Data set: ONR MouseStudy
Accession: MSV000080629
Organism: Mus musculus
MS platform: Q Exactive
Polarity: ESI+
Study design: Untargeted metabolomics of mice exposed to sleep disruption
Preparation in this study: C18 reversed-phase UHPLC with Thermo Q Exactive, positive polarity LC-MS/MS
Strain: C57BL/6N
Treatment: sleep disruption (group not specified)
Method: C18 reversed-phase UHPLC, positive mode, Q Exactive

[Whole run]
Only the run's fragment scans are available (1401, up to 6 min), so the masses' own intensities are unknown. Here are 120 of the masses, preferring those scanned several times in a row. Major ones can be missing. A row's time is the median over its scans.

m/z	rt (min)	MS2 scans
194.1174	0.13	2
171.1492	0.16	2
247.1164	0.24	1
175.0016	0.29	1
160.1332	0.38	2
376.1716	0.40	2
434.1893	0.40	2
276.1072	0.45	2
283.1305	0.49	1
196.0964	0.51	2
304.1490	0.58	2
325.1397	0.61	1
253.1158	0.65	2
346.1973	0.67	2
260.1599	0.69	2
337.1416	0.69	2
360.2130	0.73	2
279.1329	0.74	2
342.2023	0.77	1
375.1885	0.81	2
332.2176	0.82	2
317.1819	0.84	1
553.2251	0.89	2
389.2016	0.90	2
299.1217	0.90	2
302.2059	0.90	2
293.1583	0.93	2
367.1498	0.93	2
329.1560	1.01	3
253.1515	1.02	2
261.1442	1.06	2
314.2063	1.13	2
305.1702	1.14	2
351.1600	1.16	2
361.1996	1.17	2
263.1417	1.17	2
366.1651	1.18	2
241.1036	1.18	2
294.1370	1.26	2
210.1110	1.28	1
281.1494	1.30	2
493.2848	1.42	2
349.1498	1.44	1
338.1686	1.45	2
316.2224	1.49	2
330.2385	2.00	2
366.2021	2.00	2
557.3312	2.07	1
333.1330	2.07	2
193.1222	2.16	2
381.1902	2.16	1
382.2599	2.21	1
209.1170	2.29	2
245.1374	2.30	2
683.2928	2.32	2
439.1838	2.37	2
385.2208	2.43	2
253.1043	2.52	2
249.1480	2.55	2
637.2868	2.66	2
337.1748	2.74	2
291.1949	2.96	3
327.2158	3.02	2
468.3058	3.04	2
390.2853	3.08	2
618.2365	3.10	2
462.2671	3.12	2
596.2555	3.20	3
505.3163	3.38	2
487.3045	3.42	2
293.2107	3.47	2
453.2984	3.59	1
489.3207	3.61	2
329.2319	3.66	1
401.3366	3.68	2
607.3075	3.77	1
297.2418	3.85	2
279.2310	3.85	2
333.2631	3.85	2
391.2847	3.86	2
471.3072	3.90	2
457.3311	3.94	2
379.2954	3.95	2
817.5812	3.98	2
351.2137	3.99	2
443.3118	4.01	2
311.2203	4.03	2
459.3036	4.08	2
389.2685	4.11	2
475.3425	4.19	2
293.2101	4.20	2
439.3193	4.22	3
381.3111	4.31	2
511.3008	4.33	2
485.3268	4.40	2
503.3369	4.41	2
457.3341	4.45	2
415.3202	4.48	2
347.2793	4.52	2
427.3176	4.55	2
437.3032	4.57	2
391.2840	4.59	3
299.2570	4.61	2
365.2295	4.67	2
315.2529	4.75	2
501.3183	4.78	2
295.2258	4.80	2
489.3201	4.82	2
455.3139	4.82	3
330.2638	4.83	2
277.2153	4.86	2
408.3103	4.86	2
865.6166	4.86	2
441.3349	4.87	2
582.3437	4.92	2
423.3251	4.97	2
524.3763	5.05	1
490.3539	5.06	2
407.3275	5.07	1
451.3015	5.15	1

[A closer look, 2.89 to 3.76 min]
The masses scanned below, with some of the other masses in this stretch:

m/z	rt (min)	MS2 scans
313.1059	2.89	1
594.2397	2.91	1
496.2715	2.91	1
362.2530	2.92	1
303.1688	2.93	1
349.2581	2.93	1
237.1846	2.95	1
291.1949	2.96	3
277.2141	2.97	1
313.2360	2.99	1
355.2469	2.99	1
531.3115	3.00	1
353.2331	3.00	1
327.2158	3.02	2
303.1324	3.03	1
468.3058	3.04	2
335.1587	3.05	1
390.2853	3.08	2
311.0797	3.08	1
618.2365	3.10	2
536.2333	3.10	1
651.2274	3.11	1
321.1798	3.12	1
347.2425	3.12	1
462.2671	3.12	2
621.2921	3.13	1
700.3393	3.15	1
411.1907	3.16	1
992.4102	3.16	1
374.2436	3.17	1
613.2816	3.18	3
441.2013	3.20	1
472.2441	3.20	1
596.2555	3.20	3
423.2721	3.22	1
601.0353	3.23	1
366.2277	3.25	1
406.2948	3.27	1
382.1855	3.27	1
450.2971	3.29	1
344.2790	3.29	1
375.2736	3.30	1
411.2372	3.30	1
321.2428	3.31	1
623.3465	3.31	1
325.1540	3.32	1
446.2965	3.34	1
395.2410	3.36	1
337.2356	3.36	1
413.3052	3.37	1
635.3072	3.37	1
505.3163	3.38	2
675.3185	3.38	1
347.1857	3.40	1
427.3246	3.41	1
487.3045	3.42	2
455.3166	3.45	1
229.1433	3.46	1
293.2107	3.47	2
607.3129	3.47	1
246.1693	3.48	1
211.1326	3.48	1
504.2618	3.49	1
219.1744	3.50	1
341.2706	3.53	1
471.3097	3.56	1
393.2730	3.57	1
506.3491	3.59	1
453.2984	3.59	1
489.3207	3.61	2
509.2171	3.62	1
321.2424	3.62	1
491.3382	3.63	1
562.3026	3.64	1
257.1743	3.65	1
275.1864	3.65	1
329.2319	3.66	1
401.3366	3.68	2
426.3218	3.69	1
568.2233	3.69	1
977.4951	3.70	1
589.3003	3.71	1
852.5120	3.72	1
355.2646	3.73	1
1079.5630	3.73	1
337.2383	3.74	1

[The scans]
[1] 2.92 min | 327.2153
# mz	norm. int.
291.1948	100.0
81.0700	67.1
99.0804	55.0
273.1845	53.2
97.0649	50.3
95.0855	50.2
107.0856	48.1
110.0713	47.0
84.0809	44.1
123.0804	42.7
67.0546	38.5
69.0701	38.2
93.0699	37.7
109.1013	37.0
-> Losses from the precursor: 2 H2O to 291.1948, 3 H2O to 273.1845. Fragments with one fitting formula: 109.1013 C8H13+, 107.0856 C8H11+, 97.0649 C6H9O+, 95.0855 C7H11+, 93.0699 C7H9+, 84.0809 C5H10N+, 81.0700 C6H9+, 69.0701 C5H9+, 67.0546 C5H7+. No formula scored well. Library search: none.

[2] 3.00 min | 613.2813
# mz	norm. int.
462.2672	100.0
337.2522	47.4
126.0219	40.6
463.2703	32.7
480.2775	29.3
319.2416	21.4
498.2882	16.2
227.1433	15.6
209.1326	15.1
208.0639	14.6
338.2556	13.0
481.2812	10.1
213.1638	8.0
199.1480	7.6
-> [M+NH4]+ of C26H45NO10S2; a weak lead is 3-Sulfocholyltaurine, CC(CCC(=O)NCCS(=O)(=O)O)C1CCC2C3C(O)CC4CC(OS(=O)(=O)O)CCC4(C)C3CC(O)C12C or something close to it. Confidence 0.52. Class: Steroids and steroid derivatives.
Fragment ions:
- 126.0219 C2H8NO3S+
- 199.1480 C15H19+
- 208.0639 C7H14NO4S+
- 213.1638 C16H21+
- 227.1433 C16H19O+
- 462.2672 C22H40NO9+
- 480.2775 C22H42NO10+
Possible structures for C26H45NO10S2 [M+NH4]+ (probability):
- 3-Sulfocholyltaurine, CC(CCC(=O)NCCS(=O)(=O)O)C1CCC2C3C(O)CC4CC(OS(=O)(=O)O)CCC4(C)C3CC(O)C12C (28%)
- CC(CCC(=O)NCCS(=O)(=O)O)C1CCC2C3C(OS(=O)(=O)O)CC4CC(O)CCC4(C)C3CC(O)C12C (14%)
- CC(CCC(=O)NCCS(=O)(=O)O)C1CCC2C3C(O)CC4CC(O)CCC4(C)C3CC(OS(=O)(=O)O)C12C (in silico) (3%)
- none of these (55%)

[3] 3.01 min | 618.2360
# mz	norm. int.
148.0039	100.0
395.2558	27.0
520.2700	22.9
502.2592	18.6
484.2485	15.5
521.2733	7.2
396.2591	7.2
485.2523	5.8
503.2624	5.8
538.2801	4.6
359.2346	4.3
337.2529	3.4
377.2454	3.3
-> [M+Na]+ of C26H45NO10S2; a weak lead is 3-Sulfocholyltaurine, CC(CCC(=O)NCCS(=O)(=O)O)C1CCC2C3C(O)CC4CC(OS(=O)(=O)O)CCC4(C)C3CC(O)C12C or something close to it. Confidence 0.52. Class: Steroids and steroid derivatives.
Fragment ions:
- 148.0039 C2H7NNaO3S+
- 520.2700 C26H43NNaO6S+
- 538.2801 C26H45NNaO7S+
Possible structures for C26H45NO10S2 [M+Na]+ (probability):
- 3-Sulfocholyltaurine, CC(CCC(=O)NCCS(=O)(=O)O)C1CCC2C3C(O)CC4CC(OS(=O)(=O)O)CCC4(C)C3CC(O)C12C (14%)
- CC(CCC(=O)NCCS(=O)(=O)O)C1CCC2C3C(OS(=O)(=O)O)CC4CC(O)CCC4(C)C3CC(O)C12C (9%)
- CC(CCC(=O)NCCS(=O)(=O)O)C1CCC2C3C(OS(=O)(=O)O)C(O)C4CC(O)CCC4(C)C3CCC12C (7%)
- none of these (70%)

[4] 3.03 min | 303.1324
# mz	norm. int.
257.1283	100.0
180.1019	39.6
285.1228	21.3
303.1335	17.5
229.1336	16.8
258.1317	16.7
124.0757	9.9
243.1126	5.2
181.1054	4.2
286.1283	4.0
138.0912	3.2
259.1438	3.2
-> Likely formula C16H18N2O4 ([M+H]+, ion C16H19N2O4+). Confidence 0.92.
Fragment ions:
- 124.0757 C7H10NO+
- 180.1019 C10H14NO2+
- 229.1336 C14H17N2O+
- 243.1126 C14H15N2O2+
- 257.1283 C15H17N2O2+
- 285.1228 C16H17N2O3+
- 303.1335 C16H19N2O4+ precursor
Possible structures for C16H18N2O4 [M+H]+ (probability):
- C=CC1=C(C)C(=CC2=C(C)C(CCC(=O)O)C(=O)N2)NC1=O (17%)
- none of these (83%)

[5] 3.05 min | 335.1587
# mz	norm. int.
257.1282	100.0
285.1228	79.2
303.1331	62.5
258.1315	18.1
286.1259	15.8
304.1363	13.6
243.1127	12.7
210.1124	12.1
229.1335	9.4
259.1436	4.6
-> Likely formula C17H22N2O5 ([M+H]+, ion C17H23N2O5+). Confidence 0.99.
Fragment ions:
- 210.1124 C11H16NO3+
- 229.1335 C14H17N2O+
- 243.1127 C14H15N2O2+
- 257.1282 C15H17N2O2+
- 259.1436 C15H19N2O2+
- 285.1228 C16H17N2O3+
- 303.1331 C16H19N2O4+

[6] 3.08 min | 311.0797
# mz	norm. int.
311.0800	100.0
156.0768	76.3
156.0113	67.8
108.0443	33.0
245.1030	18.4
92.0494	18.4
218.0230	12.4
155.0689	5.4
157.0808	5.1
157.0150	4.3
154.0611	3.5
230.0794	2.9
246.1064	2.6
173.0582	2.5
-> [M+H]+, C12H14N4O4S, COc1cc(NS(=O)(=O)c2ccc(N)cc2)nc(OC)n1, Sulfadimethoxine [level 2] Could also be Sulfadoxine (COc1ncnc(NS(=O)(=O)c2ccc(N)cc2)c1OC). (Benzenoids > Benzene and substituted derivatives).
Fragment ions:
- 92.0494 C6H6N+
- 108.0443 C6H6NO+
- 154.0611 C6H8N3O2+
- 156.0113 C6H6NO2S+
- 156.0768 C6H10N3O2+
- 218.0230 C6H8N3O4S+
- 245.1030 C12H13N4O2+
- 311.0800 C12H15N4O4S+ precursor

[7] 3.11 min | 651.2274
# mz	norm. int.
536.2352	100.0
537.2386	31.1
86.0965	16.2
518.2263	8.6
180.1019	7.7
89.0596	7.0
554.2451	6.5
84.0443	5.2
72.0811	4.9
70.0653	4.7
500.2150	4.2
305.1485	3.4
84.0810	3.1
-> Best formula C25H39N4O14P as [M+H]+; not identified further.
Fragment ions:
- 70.0653 C4H8N+
- 72.0811 C4H10N+
- 84.0443 C4H6NO+
- 86.0965 C5H12N+
- 89.0596 C4H9O2+
- 180.1019 C10H14NO2+
- 518.2263 C22H37N3O9P+

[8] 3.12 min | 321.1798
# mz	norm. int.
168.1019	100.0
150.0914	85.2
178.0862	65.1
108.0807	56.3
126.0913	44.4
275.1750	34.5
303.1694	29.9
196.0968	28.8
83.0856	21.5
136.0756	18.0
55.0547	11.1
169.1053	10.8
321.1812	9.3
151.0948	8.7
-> Likely formula C17H24N2O4 ([M+H]+, ion C17H25N2O4+). Confidence 0.92.
Fragment ions:
- 55.0547 C4H7+
- 83.0856 C6H11+
- 108.0807 C7H10N+
- 126.0913 C7H12NO+
- 136.0756 C8H10NO+
- 150.0914 C9H12NO+
- 168.1019 C9H14NO2+
- 178.0862 C10H12NO2+
- 196.0968 C10H14NO3+
- 275.1750 C16H23N2O2+
- 303.1694 C17H23N2O3+
- 321.1812 C17H25N2O4+ precursor

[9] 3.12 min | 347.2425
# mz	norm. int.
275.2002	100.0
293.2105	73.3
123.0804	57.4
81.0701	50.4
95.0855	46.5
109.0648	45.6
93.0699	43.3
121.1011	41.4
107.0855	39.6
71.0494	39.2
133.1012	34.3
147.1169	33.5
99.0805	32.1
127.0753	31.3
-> Likely formula C18H34O6 ([M+H]+, ion C18H35O6+). Confidence 0.97. Class: Fatty Acyls.
Fragment ions:
- 71.0494 C4H7O+
- 81.0701 C6H9+
- 93.0699 C7H9+
- 95.0855 C7H11+
- 99.0805 C6H11O+
- 107.0855 C8H11+
- 109.0648 C7H9O+
- 123.0804 C8H11O+
- 127.0753 C7H11O2+
- 147.1169 C11H15+
- 275.2002 C18H27O2+
- 293.2105 C18H29O3+

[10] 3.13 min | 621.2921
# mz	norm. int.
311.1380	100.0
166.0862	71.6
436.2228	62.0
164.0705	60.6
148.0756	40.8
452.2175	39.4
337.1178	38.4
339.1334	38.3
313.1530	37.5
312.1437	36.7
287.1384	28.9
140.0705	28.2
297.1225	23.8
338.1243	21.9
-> Likely formula C33H40N4O8 ([M+H]+, ion C33H41N4O8+). Confidence 0.98. Class: Tetrapyrroles and derivatives.
Fragment ions:
- 140.0705 C7H10NO2+
- 148.0756 C9H10NO+
- 164.0705 C9H10NO2+
- 166.0862 C9H12NO2+
- 287.1384 C16H19N2O3+
- 297.1225 C17H17N2O3+
- 311.1380 C18H19N2O3+
- 313.1530 C18H21N2O3+
- 337.1178 C19H17N2O4+
- 338.1243 C16H20NO7+
- 339.1334 C19H19N2O4+
- 436.2228 C25H30N3O4+
- 452.2175 C25H30N3O5+

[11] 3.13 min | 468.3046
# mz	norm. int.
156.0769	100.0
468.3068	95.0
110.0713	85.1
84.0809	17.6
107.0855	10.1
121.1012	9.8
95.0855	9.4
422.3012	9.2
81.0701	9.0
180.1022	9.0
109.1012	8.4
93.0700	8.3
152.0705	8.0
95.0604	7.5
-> Likely formula C24H41N3O6 ([M+H]+, ion C24H42N3O6+). Confidence 0.90.
Fragment ions:
- 81.0701 C6H9+
- 84.0809 C5H10N+
- 93.0700 C7H9+
- 95.0604 C5H7N2+
- 95.0855 C7H11+
- 107.0855 C8H11+
- 109.1012 C8H13+
- 110.0713 C5H8N3+
- 152.0705 C8H10NO2+
- 156.0769 C6H10N3O2+
- 180.1022 C10H14NO2+
- 422.3012 C23H40N3O4+
- 468.3068 C24H42N3O6+ precursor

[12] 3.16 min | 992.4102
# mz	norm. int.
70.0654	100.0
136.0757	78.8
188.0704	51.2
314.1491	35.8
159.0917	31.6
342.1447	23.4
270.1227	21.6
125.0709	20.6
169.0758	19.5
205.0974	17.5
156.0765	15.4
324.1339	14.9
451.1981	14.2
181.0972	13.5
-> Legumenin, CC(C)C1NC(=O)C2NC(=O)C(Cc3ccc(O)cc3)NC(=O)C3CCCN3C(=O)C3CC(Oc4ccc(cc4)CC(NC1=O)C(=O)NC(C(C)O)C(=O)NC(C(=O)O)Cc1cn2c2ccccc12)C(=O)N3 or a close isomer (C50H57N9O13, [M+H]+). Confidence 0.92.
Fragment ions:
- 70.0654 C4H8N+
- 125.0709 C6H9N2O+
- 136.0757 C8H10NO+
- 156.0765 C6H10N3O2+
- 159.0917 C10H11N2+
- 169.0758 C11H9N2+
- 181.0972 C9H13N2O2+
- 188.0704 C11H10NO2+
- 205.0974 C11H13N2O2+
- 270.1227 C15H16N3O2+
- 314.1491 C17H20N3O3+
- 324.1339 C18H18N3O3+
Possible structures for C50H57N9O13 [M+H]+ (probability):
- Legumenin, CC(C)C1NC(=O)C2NC(=O)C(Cc3ccc(O)cc3)NC(=O)C3CCCN3C(=O)C3CC(Oc4ccc(cc4)CC(NC1=O)C(=O)NC(C(C)O)C(=O)NC(C(=O)O)Cc1cn2c2ccccc12)C(=O)N3 (39%)
- none of these (61%)

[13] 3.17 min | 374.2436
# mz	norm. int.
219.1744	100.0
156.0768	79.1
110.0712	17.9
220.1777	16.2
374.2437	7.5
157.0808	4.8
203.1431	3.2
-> Likely formula C21H31N3O3 ([M+H]+, ion C21H32N3O3+). Confidence 0.98. Class: Carboxylic acids and derivatives.
Fragment ions:
- 110.0712 C5H8N3+
- 156.0768 C6H10N3O2+
- 219.1744 C15H23O+
- 374.2437 C21H32N3O3+ precursor
Possible structures for C21H31N3O3 [M+H]+ (probability):
- CC(C)(C)c1cc(CNC(Cc2cnc[nH]2)C(=O)O)cc(C(C)(C)C)c1O (in silico) (20%)
- none of these (80%)

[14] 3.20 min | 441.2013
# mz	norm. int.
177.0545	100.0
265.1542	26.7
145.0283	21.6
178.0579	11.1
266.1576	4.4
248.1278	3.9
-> C24H28N2O6, seen as [M+H]+. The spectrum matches Diferuloyl putrescine, COc1cc(C=CC(=O)NCCCCNC(=O)C=Cc2ccc(O)c(OC)c2)ccc1O (MSI level 2). (Benzenoids / Phenols).
Fragment ions:
- 145.0283 C9H5O2+
- 177.0545 C10H9O3+ feruloyl acylium
- 248.1278 C14H18NO3+ from *CCCCNC(=O)C=Cc1ccc(O)c(OC)c1
- 265.1542 C14H21N2O3+ from *NCCCCNC(=O)C=Cc1ccc(O)c(OC)c1

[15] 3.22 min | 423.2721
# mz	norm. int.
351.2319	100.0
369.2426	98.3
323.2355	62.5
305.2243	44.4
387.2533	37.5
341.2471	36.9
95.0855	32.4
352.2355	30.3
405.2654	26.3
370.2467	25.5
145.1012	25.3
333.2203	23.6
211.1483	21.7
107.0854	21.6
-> Likely formula C24H38O6 ([M+H]+, ion C24H39O6+). Confidence 0.99. Class: Steroids and steroid derivatives.
Fragment ions:
- 95.0855 C7H11+
- 107.0854 C8H11+
- 145.1012 C11H13+
- 211.1483 C16H19+
- 323.2355 C23H31O+
- 333.2203 C24H29O+
- 341.2471 C23H33O2+
- 351.2319 C24H31O2+
- 369.2426 C24H33O3+
- 387.2533 C24H35O4+
- 405.2654 C24H37O5+
Possible structures for C24H38O6 [M+H]+ (probability):
- CC(CCC(=O)O)C1CCC2C3C(=O)C(O)C4CC(O)CCC4(C)C3CC(O)C12C (9%)
- CC(CCC(=O)O)C1CCC2C3C(O)CC4CC(O)CCC4(C)C3C(=O)C(O)C12C (8%)
- none of these (83%)

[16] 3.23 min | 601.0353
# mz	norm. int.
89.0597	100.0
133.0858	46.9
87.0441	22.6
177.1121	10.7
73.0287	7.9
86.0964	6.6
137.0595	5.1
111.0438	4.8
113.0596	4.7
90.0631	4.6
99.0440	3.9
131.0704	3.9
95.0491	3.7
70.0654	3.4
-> Fragments with one fitting formula: 89.0597 C4H9O2+, 87.0441 C4H7O2+, 86.0964 C5H12N+, 73.0287 C3H5O2+. No formula scored well. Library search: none.

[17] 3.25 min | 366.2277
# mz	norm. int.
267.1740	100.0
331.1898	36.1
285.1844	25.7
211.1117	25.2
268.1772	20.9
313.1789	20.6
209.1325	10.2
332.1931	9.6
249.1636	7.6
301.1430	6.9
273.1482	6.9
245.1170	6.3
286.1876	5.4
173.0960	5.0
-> Likely formula C20H28O5 ([M+NH4]+, ion C20H32NO5+). Confidence 0.94. Class: Prenol lipids.
Fragment ions:
- 173.0960 C12H13O+
- 249.1636 C19H21+
- 267.1740 C19H23O+
- 273.1482 C17H21O3+
- 285.1844 C19H25O2+
- 313.1789 C20H25O3+
- 331.1898 C20H27O4+

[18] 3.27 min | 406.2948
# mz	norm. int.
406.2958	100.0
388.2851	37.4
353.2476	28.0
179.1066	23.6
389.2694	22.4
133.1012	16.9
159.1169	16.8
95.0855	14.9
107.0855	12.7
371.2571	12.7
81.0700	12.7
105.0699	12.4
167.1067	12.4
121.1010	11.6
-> The ion is C24H40NO4+. Confidence 0.98. Class: Steroids and steroid derivatives.
Fragment ions:
- 81.0700 C6H9+
- 95.0855 C7H11+
- 105.0699 C8H9+
- 107.0855 C8H11+
- 159.1169 C12H15+
- 167.1067 C10H15O2+
- 179.1066 C11H15O2+
- 353.2476 C24H33O2+
- 371.2571 C24H35O3+
- 388.2851 C24H38NO3+
- 389.2694 C24H37O4+
- 406.2958 C24H40NO4+ precursor

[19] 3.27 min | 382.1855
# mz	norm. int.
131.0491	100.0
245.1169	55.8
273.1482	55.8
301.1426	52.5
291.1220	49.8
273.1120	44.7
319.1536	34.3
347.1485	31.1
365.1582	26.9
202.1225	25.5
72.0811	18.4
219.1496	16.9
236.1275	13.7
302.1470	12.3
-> The ion is C19H28NO7+. Confidence 1.00.
Fragment ions:
- 131.0491 C9H7O+
- 202.1225 C13H16NO+
- 236.1275 C13H18NO3+
- 245.1169 C15H17O3+
- 273.1120 C16H17O4+
- 273.1482 C17H21O3+
- 291.1220 C16H19O5+
- 301.1426 C18H21O4+
- 319.1536 C18H23O5+
- 347.1485 C19H23O6+
- 365.1582 C19H25O7+

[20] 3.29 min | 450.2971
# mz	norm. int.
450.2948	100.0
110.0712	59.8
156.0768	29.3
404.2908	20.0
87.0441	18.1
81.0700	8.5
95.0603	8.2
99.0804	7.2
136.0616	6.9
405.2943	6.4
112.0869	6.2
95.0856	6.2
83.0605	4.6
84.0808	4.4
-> Tentative composition C24H40N3O5+. Confidence 0.57.
Fragment ions:
- 81.0700 C6H9+
- 83.0605 C4H7N2+
- 84.0808 C5H10N+
- 87.0441 C4H7O2+
- 95.0603 C5H7N2+
- 95.0856 C7H11+
- 99.0804 C6H11O+
- 110.0712 C5H8N3+
- 112.0869 C5H10N3+
- 156.0768 C6H10N3O2+
- 404.2908 C23H38N3O3+
- 450.2948 C24H40N3O5+ precursor

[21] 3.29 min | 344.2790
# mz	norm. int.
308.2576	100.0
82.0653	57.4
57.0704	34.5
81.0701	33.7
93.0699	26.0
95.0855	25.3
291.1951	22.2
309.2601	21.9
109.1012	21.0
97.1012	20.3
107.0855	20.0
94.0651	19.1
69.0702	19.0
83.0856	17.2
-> The ion is C19H38NO4+. Confidence 0.99.
Fragment ions:
- 57.0704 C4H9+
- 69.0702 C5H9+
- 81.0701 C6H9+
- 82.0653 C5H8N+
- 83.0856 C6H11+
- 93.0699 C7H9+
- 94.0651 C6H8N+
- 95.0855 C7H11+
- 97.1012 C7H13+
- 107.0855 C8H11+
- 109.1012 C8H13+
- 308.2576 C19H34NO2+

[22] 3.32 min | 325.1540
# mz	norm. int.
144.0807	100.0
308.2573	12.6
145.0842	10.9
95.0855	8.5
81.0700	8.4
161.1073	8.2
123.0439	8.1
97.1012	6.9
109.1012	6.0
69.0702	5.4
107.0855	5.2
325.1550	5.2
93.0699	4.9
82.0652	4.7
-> Likely formula C19H20N2O3 ([M+H]+, ion C19H21N2O3+). Confidence 0.95. Class: Indoles and derivatives.
Fragment ions:
- 69.0702 C5H9+
- 81.0700 C6H9+
- 82.0652 C5H8N+
- 93.0699 C7H9+
- 95.0855 C7H11+
- 97.1012 C7H13+
- 107.0855 C8H11+
- 109.1012 C8H13+
- 123.0439 C7H7O2+
- 144.0807 C10H10N+
- 161.1073 C10H13N2+
- 325.1550 C19H21N2O3+ precursor
Possible structures for C19H20N2O3 [M+H]+ (probability):
- O=C(CCc1ccc(O)c(O)c1)NCCc1c[nH]c2ccccc12 (in silico) (19%)
- O=C(CCc1ccc(O)c(O)c1)NCCc1cc2ccccc2[nH]1 (4%)
- none of these (77%)

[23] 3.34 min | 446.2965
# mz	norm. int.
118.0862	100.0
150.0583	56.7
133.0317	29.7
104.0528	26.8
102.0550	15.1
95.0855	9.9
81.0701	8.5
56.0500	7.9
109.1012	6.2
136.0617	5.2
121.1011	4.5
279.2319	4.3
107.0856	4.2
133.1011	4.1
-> Likely formula C23H43NO5S ([M+H]+, ion C23H44NO5S+). Confidence 0.90. Class: Carboxylic acids and derivatives.
Fragment ions:
- 56.0500 C3H6N+
- 81.0701 C6H9+
- 95.0855 C7H11+
- 102.0550 C4H8NO2+
- 104.0528 C4H10NS+
- 107.0856 C8H11+
- 109.1012 C8H13+
- 118.0862 C5H12NO2+
- 133.0317 C5H9O2S+
- 150.0583 C5H12NO2S+
- 279.2319 C18H31O2+

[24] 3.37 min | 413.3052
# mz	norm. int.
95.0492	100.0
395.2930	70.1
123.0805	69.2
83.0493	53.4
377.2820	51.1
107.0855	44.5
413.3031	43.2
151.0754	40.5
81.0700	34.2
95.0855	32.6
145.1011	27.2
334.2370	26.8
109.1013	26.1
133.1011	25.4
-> The ion is best explained as C27H41O3+.
Fragment ions:
- 81.0700 C6H9+
- 83.0493 C5H7O+
- 95.0492 C6H7O+
- 95.0855 C7H11+
- 107.0855 C8H11+
- 109.1013 C8H13+
- 123.0805 C8H11O+
- 145.1011 C11H13+
- 151.0754 C9H11O2+
- 377.2820 C27H37O+
- 395.2930 C27H39O2+
- 413.3031 C27H41O3+ precursor

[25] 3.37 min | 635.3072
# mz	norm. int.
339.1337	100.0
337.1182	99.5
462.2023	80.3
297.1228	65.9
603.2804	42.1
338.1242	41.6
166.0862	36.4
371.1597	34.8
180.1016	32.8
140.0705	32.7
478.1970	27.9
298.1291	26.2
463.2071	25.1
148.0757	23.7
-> Likely formula C34H42N4O8 ([M+H]+, ion C34H43N4O8+). Confidence 0.91. Class: Tetrapyrroles and derivatives.
Fragment ions:
- 140.0705 C7H10NO2+
- 148.0757 C9H10NO+
- 166.0862 C9H12NO2+
- 180.1016 C10H14NO2+
- 297.1228 C17H17N2O3+
- 337.1182 C19H17N2O4+
- 339.1337 C19H19N2O4+
- 371.1597 C20H23N2O5+
- 462.2023 C26H28N3O5+
- 478.1970 C26H28N3O6+
- 603.2804 C33H39N4O7+
Possible structures for C34H42N4O8 [M+H]+ (probability):
- CCC1=C(C)C(Cc2[nH]c(C3c4[nH]c(CC5NC(=O)C(C)=C5CCO)c(C)c4C(=O)C3C(=O)OC)c(CCC(=O)O)c2C)NC1=O (in silico) (12%)
- none of these (88%)

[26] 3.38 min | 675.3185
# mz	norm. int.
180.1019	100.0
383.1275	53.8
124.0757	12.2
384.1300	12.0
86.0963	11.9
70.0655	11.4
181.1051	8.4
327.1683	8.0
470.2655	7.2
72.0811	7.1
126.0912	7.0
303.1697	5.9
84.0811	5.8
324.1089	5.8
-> Fragments with one fitting formula: 86.0963 C5H12N+, 84.0811 C5H10N+, 72.0811 C4H10N+, 70.0655 C4H8N+. No formula scored well. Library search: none.

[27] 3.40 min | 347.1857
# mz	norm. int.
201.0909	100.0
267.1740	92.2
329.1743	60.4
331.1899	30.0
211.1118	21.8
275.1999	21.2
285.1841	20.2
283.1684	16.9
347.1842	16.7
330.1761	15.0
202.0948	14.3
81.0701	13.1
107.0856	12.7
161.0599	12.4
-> The ion is C20H27O5+. Confidence 1.00.
Fragment ions:
- 81.0701 C6H9+
- 107.0856 C8H11+
- 161.0599 C10H9O2+
- 201.0909 C13H13O2+
- 211.1118 C15H15O+
- 267.1740 C19H23O+
- 275.1999 C18H27O2+
- 283.1684 C19H23O2+
- 285.1841 C19H25O2+
- 329.1743 C20H25O4+
- 347.1842 C20H27O5+ precursor

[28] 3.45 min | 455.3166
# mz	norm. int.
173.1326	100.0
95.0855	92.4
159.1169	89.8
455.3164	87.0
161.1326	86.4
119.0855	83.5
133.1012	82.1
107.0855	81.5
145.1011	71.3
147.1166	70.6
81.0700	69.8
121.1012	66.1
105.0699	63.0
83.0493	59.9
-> The ion is C29H43O4+. Confidence 0.99.
Fragment ions:
- 81.0700 C6H9+
- 83.0493 C5H7O+
- 95.0855 C7H11+
- 105.0699 C8H9+
- 107.0855 C8H11+
- 119.0855 C9H11+
- 145.1011 C11H13+
- 147.1166 C11H15+
- 159.1169 C12H15+
- 161.1326 C12H17+
- 173.1326 C13H17+
- 455.3164 C29H43O4+ precursor

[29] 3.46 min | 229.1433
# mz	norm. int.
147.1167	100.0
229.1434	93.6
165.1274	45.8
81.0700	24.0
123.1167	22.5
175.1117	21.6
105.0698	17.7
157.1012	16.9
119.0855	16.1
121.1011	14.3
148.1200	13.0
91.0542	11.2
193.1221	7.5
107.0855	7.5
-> The ion is C12H21O4+. Confidence 1.00.
Fragment ions:
- 81.0700 C6H9+
- 91.0542 C7H7+
- 105.0698 C8H9+
- 107.0855 C8H11+
- 119.0855 C9H11+
- 123.1167 C9H15+
- 147.1167 C11H15+
- 157.1012 C12H13+
- 165.1274 C11H17O+
- 175.1117 C12H15O+
- 193.1221 C12H17O2+
- 229.1434 C12H21O4+ precursor

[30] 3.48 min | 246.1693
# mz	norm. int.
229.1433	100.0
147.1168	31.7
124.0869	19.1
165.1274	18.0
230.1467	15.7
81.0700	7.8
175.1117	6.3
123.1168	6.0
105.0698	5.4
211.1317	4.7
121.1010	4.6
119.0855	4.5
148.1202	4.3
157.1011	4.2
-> Probably FA 12:2;O2, C12H20O4, as [M+NH4]+. Confidence 0.70.
Fragment ions:
- 81.0700 C6H9+
- 105.0698 C8H9+
- 119.0855 C9H11+
- 123.1168 C9H15+
- 147.1168 C11H15+
- 157.1011 C12H13+
- 165.1274 C11H17O+
- 175.1117 C12H15O+
- 211.1317 C12H19O3+
- 229.1433 C12H21O4+

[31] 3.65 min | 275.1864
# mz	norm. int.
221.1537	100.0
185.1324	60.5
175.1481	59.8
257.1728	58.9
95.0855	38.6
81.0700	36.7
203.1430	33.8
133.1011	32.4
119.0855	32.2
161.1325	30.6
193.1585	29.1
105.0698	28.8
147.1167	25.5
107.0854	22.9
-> [M+H]+ of C14H26O5; a weak lead is 7-hydroxytetradecanedioic acid, O=C(O)CCCCCCC(O)CCCCCC(=O)O or something close to it. Confidence 0.50.
Fragment ions:
- 81.0700 C6H9+
- 95.0855 C7H11+
- 105.0698 C8H9+
- 107.0854 C8H11+
- 119.0855 C9H11+
- 147.1167 C11H15+
- 161.1325 C12H17+
- 175.1481 C13H19+
- 185.1324 C14H17+
- 193.1585 C13H21O+
- 203.1430 C14H19O+
- 221.1537 C14H21O2+
Possible structures for C14H26O5 [M+H]+ (probability):
- 7-hydroxytetradecanedioic acid, O=C(O)CCCCCCC(O)CCCCCC(=O)O (20%)
- 3-hydroxytetradecanedioic acid, O=C(O)CCCCCCCCCCC(O)CC(=O)O (6%)
- 5-hydroxytetradecanedioic acid, O=C(O)CCCCCCCCC(O)CCCC(=O)O (5%)
- none of these (69%)

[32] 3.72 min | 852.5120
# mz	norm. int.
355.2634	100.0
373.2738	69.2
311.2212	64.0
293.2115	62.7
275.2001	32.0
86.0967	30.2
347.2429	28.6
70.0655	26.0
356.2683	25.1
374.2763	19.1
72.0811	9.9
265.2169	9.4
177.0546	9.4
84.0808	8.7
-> Fragments with one fitting formula: 86.0967 C5H12N+, 84.0808 C5H10N+, 72.0811 C4H10N+, 70.0655 C4H8N+. No formula scored well. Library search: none.

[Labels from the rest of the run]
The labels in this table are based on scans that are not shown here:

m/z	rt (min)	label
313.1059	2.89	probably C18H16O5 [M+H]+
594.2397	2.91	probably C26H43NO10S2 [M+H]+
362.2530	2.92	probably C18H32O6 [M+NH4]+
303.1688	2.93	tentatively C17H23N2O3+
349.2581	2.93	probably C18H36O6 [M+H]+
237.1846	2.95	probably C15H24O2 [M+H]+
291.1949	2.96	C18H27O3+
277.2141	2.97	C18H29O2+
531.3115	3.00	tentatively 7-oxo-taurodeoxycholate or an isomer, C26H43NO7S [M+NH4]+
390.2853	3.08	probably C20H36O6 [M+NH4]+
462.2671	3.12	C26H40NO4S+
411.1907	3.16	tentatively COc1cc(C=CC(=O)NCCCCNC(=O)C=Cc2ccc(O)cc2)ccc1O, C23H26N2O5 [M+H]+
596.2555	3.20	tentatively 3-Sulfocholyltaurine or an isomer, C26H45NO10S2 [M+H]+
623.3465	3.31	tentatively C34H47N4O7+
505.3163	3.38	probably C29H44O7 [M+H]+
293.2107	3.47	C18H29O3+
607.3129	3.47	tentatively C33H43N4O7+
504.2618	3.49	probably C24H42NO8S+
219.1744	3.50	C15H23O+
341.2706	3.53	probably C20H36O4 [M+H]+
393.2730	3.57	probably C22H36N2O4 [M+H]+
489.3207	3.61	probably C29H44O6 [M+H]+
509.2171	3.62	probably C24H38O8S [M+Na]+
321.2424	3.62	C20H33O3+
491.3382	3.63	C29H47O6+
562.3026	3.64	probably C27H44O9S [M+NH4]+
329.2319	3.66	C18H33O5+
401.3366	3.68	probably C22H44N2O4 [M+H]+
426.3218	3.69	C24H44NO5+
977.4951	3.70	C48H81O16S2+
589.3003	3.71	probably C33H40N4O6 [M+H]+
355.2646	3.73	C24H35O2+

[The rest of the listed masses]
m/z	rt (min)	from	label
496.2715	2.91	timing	probably [M+H-H2O]+ of the molecule that gives 531.3115 (tentatively 7-oxo-taurodeoxycholate or an isomer)
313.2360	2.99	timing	probably [M+H-2H2O]+ of the molecule that gives 349.2581 (C18H36O6)
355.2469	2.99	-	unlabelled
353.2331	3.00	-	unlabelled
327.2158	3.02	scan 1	unlabelled
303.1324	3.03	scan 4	probably C16H18N2O4 [M+H]+
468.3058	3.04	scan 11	probably C24H41N3O6 [M+H]+
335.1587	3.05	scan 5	probably C17H22N2O5 [M+H]+
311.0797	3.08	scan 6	putatively Sulfadimethoxine or an isomer, C12H14N4O4S [M+H]+, often an added standard
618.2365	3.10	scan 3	tentatively 3-Sulfocholyltaurine or an isomer, C26H45NO10S2 [M+Na]+
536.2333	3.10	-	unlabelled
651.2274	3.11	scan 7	probably C25H39N4O14P [M+H]+
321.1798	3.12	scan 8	probably C17H24N2O4 [M+H]+
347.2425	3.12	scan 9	probably C18H34O6 [M+H]+
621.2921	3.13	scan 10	probably C33H40N4O8 [M+H]+
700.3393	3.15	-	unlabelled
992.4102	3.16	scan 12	Legumenin or an isomer, C50H57N9O13 [M+H]+
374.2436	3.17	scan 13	probably C21H31N3O3 [M+H]+
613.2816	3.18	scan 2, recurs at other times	tentatively 3-Sulfocholyltaurine or an isomer, C26H45NO10S2 [M+NH4]+ (perhaps background, or a peak's tail)
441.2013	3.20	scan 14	putatively Diferuloyl putrescine, C24H28N2O6 [M+H]+
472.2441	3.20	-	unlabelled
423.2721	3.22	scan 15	probably C24H38O6 [M+H]+
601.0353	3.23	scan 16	unlabelled
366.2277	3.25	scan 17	probably C20H28O5 [M+NH4]+
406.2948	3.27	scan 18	C24H40NO4+
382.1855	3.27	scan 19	C19H28NO7+
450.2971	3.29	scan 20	tentatively C24H40N3O5+
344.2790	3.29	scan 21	C19H38NO4+
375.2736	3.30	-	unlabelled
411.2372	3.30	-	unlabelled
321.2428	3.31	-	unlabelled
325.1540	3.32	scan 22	probably C19H20N2O3 [M+H]+
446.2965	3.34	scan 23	probably C23H43NO5S [M+H]+
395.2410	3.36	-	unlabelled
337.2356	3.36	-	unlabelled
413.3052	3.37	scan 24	C27H41O3+
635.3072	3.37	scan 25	probably C34H42N4O8 [M+H]+
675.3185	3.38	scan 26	unlabelled
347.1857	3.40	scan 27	C20H27O5+
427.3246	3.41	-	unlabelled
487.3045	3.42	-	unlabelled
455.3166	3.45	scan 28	C29H43O4+
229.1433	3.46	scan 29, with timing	probably [M+H]+ of the molecule that gives 246.1693 (likely FA 12:2;O2)
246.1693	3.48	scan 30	likely FA 12:2;O2, C12H20O4 [M+NH4]+
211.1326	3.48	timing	probably [M+H-H2O]+ of the molecule that gives 246.1693 (likely FA 12:2;O2)
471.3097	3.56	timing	probably [M+H-H2O]+ of the molecule that gives 489.3207 (C29H44O6)
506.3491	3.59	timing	probably [M+NH4]+ of the molecule that gives 489.3207 (C29H44O6)
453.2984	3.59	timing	probably [M+H-2H2O]+ of the molecule that gives 489.3207 (C29H44O6)
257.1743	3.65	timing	probably [M+H-H2O]+ of the molecule that gives 275.1864 (tentatively 7-hydroxytetradecanedioic acid or an isomer)
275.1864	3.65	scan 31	tentatively 7-hydroxytetradecanedioic acid or an isomer, C14H26O5 [M+H]+
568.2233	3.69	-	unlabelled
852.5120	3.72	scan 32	unlabelled
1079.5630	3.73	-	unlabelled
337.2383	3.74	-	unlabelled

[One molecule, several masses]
- At 2.93 min, 2 masses probably come from one molecule, C18H36O6: 349.2581 [M+H]+ and 313.2360 [M+H-2H2O]+.
- At 3.00 min, 2 masses probably come from one molecule, tentatively 7-oxo-taurodeoxycholate or an isomer (C26H43NO7S): 531.3115 [M+NH4]+ and 496.2715 [M+H-H2O]+.
- At 3.48 min, 3 masses probably come from one molecule, likely FA 12:2;O2 (C12H20O4): 246.1693 [M+NH4]+, 229.1433 [M+H]+ and 211.1326 [M+H-H2O]+.
- At 3.61 min, 4 masses probably come from one molecule, C29H44O6: 489.3207 [M+H]+, 506.3491 [M+NH4]+, 471.3097 [M+H-H2O]+ and 453.2984 [M+H-2H2O]+.
- At 3.65 min, 2 masses probably come from one molecule, tentatively 7-hydroxytetradecanedioic acid or an isomer (C14H26O5): 275.1864 [M+H]+ and 257.1743 [M+H-H2O]+.